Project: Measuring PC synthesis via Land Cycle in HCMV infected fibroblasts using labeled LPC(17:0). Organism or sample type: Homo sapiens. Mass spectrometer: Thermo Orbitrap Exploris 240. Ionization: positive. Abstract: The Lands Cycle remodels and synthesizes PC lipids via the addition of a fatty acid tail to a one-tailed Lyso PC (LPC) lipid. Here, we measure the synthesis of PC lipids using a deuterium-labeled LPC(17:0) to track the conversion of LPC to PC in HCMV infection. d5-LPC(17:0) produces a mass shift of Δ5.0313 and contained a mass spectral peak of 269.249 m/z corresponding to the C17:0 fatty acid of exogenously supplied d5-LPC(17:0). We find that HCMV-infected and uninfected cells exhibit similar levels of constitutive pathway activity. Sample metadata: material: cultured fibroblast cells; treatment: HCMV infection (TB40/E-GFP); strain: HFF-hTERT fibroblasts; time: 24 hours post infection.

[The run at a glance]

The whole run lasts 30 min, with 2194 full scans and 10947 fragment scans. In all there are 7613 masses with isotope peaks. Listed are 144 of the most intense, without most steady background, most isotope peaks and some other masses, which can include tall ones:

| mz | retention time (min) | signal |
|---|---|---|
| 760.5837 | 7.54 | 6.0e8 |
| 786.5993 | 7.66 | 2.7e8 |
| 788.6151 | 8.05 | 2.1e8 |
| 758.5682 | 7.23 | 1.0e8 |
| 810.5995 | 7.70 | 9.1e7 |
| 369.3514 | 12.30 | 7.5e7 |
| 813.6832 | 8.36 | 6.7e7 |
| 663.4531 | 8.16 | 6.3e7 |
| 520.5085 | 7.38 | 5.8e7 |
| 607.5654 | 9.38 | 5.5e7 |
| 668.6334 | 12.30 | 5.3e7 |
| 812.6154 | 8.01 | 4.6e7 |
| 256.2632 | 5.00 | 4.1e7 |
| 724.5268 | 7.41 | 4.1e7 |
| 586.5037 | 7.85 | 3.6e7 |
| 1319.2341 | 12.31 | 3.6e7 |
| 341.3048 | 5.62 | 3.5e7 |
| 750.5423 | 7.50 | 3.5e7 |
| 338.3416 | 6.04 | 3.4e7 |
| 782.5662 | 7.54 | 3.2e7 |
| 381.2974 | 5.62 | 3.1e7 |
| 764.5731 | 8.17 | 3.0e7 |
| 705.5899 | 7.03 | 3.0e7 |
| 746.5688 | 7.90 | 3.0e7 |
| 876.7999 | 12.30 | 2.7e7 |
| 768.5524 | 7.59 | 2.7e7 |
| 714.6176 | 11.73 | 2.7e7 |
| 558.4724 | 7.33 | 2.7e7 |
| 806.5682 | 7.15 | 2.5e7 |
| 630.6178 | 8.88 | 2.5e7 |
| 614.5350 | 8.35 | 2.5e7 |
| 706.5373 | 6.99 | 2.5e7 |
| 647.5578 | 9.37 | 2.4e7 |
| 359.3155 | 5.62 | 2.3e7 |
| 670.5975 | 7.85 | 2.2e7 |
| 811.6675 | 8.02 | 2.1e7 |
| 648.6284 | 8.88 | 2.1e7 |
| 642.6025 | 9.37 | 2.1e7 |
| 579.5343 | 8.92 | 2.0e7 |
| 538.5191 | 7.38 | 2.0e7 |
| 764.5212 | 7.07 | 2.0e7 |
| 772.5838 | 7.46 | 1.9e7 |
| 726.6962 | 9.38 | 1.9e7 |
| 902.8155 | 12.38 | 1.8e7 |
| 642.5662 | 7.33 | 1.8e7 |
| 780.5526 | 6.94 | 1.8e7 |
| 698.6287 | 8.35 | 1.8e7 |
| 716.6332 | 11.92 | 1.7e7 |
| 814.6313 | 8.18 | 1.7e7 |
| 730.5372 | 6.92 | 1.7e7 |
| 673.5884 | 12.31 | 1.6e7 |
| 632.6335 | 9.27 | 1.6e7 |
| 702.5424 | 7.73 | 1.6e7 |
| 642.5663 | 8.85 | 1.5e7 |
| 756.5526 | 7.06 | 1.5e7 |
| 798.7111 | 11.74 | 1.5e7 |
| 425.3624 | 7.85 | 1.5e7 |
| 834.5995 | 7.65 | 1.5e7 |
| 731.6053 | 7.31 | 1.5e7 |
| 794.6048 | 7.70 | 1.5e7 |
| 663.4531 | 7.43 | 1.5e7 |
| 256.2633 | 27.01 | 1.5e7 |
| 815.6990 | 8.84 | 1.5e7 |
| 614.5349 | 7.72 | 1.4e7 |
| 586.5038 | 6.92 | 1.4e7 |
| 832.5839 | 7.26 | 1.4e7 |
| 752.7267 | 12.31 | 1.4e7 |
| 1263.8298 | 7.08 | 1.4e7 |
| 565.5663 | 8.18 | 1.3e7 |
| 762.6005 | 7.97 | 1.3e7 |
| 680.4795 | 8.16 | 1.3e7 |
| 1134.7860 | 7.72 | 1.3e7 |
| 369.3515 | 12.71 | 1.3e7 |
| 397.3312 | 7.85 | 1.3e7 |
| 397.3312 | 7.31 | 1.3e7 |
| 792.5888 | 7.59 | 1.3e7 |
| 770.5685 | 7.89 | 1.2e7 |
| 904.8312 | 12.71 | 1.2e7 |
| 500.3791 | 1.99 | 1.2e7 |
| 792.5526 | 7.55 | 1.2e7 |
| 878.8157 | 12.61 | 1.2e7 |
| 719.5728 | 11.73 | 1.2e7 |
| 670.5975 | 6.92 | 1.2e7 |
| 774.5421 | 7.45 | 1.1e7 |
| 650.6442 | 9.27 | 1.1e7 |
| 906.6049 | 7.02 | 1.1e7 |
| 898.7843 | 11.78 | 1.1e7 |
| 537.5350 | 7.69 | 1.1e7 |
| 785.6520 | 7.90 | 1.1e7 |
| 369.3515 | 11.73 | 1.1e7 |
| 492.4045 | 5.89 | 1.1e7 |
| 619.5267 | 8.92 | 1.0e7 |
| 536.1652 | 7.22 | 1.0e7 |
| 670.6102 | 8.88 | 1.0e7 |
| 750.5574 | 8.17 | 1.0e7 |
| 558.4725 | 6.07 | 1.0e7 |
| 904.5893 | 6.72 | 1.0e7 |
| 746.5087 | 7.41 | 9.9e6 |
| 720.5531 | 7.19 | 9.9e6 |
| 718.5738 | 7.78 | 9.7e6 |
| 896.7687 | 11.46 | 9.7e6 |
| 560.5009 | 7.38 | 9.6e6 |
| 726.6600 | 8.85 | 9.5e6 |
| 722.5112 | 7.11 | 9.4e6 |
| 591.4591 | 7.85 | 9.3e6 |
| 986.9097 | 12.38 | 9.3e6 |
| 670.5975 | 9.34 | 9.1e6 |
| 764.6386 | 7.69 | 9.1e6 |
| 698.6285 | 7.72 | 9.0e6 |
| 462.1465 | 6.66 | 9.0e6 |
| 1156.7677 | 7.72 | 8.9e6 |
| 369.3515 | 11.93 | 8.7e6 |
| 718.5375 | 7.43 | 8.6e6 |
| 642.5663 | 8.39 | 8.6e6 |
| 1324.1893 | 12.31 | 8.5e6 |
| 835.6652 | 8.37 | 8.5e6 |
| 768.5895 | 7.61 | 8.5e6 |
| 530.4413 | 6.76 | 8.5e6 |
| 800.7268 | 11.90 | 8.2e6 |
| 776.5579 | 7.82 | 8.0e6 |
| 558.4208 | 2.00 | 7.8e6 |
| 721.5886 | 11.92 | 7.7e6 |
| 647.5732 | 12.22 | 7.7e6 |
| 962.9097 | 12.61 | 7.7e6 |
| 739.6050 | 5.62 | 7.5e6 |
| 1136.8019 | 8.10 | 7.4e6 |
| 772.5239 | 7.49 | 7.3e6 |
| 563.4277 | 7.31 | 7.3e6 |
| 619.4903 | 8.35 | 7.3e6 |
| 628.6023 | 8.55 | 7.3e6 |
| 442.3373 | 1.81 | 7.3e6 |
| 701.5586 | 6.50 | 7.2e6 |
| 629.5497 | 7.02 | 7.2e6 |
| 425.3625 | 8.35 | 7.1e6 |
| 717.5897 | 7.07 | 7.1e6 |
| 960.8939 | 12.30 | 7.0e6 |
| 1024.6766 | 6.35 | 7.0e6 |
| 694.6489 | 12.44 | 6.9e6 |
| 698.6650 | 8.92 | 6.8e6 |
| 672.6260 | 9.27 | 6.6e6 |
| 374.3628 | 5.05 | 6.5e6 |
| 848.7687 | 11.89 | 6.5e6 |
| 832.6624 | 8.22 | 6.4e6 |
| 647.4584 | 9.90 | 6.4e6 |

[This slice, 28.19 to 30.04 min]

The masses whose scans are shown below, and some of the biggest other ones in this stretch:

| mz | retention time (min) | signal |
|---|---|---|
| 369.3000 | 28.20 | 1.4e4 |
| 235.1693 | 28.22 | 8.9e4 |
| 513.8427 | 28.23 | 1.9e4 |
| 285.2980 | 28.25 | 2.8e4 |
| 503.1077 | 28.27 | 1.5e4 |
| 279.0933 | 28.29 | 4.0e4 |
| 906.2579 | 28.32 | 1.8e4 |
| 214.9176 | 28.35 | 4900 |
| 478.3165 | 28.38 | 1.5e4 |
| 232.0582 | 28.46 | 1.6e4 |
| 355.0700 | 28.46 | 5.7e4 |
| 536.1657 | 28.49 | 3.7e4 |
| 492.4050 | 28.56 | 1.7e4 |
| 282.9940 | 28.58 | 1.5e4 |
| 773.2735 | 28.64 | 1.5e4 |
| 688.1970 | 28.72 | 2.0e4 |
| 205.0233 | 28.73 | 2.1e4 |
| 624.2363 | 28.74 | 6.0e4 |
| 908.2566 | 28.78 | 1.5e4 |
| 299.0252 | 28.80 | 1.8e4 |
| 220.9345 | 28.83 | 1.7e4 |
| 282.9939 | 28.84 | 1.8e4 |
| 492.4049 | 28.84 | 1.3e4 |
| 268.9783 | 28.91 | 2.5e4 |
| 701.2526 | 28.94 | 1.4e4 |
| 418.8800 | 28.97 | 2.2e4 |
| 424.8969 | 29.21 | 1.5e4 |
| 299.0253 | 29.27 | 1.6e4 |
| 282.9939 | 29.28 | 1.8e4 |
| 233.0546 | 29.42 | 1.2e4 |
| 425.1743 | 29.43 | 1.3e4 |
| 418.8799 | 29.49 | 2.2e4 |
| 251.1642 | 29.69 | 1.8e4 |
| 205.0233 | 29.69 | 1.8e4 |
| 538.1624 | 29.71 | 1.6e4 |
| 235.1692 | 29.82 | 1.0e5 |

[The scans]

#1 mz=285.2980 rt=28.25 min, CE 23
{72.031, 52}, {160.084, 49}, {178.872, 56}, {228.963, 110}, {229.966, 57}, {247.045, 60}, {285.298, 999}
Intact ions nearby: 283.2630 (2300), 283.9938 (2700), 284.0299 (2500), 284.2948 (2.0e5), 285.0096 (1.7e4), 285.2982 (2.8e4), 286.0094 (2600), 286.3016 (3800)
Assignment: Best ion formula, uncertain: C18H38NO+. What was isolated is the M+1 isotope of that ion.

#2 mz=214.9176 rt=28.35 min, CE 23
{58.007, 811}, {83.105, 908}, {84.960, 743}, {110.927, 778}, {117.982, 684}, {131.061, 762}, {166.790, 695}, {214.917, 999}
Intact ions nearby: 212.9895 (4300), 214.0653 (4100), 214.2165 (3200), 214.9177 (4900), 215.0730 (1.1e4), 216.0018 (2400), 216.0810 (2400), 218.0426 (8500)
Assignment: Best ion formula, uncertain: C5HClNaO4S+. A better scan would help confirm this. Some main peaks are unassigned, so the spectrum may be mixed. The spectrum may be mixed.

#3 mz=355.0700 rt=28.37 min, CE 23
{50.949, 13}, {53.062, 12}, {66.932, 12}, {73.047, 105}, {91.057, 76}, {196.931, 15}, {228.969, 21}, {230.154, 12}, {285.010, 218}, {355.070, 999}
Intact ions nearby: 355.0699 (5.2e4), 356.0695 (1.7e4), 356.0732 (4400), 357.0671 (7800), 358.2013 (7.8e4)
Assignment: Likely siloxane background ion. Estimated probability 0.95.

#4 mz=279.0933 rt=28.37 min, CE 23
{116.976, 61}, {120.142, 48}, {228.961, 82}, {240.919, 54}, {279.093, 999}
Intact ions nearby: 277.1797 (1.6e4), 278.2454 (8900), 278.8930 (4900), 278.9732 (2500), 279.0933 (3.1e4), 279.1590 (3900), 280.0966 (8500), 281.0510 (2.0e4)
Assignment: Best ion formula, uncertain: C18H16OP+. A better scan would help confirm this.

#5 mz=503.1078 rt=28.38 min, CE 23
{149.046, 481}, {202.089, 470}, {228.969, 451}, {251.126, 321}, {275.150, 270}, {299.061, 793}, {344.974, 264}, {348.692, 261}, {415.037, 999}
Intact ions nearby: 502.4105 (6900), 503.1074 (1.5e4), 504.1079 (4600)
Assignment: Likely siloxane background ion. Estimated probability 0.95.

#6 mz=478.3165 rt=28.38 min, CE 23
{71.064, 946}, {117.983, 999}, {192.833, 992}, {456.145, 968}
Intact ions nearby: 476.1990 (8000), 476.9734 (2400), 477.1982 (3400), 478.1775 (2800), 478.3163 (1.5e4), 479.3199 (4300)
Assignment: Best ion formula, uncertain: C27H44NO6+. A better scan would help confirm this. Some main peaks are unassigned, so the spectrum may be mixed.

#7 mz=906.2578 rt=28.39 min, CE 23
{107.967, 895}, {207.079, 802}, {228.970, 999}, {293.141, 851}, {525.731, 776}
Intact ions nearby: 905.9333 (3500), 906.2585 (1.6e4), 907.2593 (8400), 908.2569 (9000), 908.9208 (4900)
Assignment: Likely siloxane background ion. A better scan would help confirm this. Estimated probability 0.93.

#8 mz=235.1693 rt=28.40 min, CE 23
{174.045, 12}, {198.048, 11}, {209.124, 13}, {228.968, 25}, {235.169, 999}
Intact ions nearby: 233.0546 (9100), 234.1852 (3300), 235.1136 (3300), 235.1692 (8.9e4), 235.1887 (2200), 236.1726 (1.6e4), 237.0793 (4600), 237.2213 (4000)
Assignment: Best ion formula, uncertain: C15H23O2+. A better scan would help confirm this.

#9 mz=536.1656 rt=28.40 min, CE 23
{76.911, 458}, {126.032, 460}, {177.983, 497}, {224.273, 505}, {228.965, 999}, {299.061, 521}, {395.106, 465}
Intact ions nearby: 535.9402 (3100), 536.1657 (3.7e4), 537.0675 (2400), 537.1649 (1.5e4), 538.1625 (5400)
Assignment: Likely siloxane background ion. A better scan would help confirm this. Estimated probability 0.93.

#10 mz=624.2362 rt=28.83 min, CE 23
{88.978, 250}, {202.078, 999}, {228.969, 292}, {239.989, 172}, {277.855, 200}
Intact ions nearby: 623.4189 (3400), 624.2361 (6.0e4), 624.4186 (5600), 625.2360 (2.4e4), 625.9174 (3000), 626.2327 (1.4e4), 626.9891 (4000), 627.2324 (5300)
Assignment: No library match. Formula candidates: C33H39NO9P+ 0.14.

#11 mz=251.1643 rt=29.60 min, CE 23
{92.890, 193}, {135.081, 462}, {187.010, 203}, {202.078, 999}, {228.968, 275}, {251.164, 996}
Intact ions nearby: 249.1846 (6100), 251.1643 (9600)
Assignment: Ion formula C15H23O3+; adduct and structure open. A better scan would help confirm this.

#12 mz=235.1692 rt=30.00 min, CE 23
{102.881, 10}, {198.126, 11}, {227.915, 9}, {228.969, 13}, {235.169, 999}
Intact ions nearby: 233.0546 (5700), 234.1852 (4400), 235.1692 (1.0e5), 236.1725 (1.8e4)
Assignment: Best ion formula, uncertain: C15H23O2+.

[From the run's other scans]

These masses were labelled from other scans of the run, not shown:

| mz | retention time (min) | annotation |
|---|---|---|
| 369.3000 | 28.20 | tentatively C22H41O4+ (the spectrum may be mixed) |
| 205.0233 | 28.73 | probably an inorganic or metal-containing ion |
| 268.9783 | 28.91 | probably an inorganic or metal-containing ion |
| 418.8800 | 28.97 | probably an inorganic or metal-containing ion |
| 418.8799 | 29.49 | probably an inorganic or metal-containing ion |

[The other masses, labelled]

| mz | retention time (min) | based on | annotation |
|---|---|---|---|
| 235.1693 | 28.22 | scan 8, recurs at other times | tentatively C15H23O2+ (perhaps background, or a peak's tail) |
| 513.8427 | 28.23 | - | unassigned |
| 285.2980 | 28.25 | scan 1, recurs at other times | perhaps an isotope peak of C18H38NO+ (perhaps background, or a peak's tail) |
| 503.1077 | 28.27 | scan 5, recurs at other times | probably a siloxane background ion (perhaps background, or a peak's tail) |
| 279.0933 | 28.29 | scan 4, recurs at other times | tentatively C18H16OP+ (perhaps background, or a peak's tail) |
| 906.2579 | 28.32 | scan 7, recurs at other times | probably a siloxane background ion (perhaps background, or a peak's tail) |
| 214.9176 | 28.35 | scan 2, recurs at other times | tentatively C5HClNaO4S+ (the spectrum may be mixed) (perhaps background, or a peak's tail) |
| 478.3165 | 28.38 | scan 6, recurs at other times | tentatively C27H44NO6+ (the spectrum may be mixed) (perhaps background, or a peak's tail) |
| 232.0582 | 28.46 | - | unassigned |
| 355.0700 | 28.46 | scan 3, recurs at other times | probably a siloxane background ion (perhaps background, or a peak's tail) |
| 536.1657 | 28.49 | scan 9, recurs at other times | probably a siloxane background ion (perhaps background, or a peak's tail) |
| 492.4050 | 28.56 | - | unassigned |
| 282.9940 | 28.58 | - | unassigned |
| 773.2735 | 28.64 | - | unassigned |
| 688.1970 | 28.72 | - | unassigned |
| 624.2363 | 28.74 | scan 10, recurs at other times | unassigned (perhaps background, or a peak's tail) |
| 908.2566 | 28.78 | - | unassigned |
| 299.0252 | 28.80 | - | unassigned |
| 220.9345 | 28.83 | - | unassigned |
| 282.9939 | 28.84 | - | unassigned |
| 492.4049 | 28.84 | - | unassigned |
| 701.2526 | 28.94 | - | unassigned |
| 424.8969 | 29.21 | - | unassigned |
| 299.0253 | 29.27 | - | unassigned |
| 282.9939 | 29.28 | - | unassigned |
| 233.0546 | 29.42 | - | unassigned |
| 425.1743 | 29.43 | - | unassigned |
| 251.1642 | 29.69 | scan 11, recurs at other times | probably C15H23O3+ (perhaps background, or a peak's tail) |
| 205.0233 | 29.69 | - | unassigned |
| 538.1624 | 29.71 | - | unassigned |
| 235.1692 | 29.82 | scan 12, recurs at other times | tentatively C15H23O2+ (perhaps background, or a peak's tail) |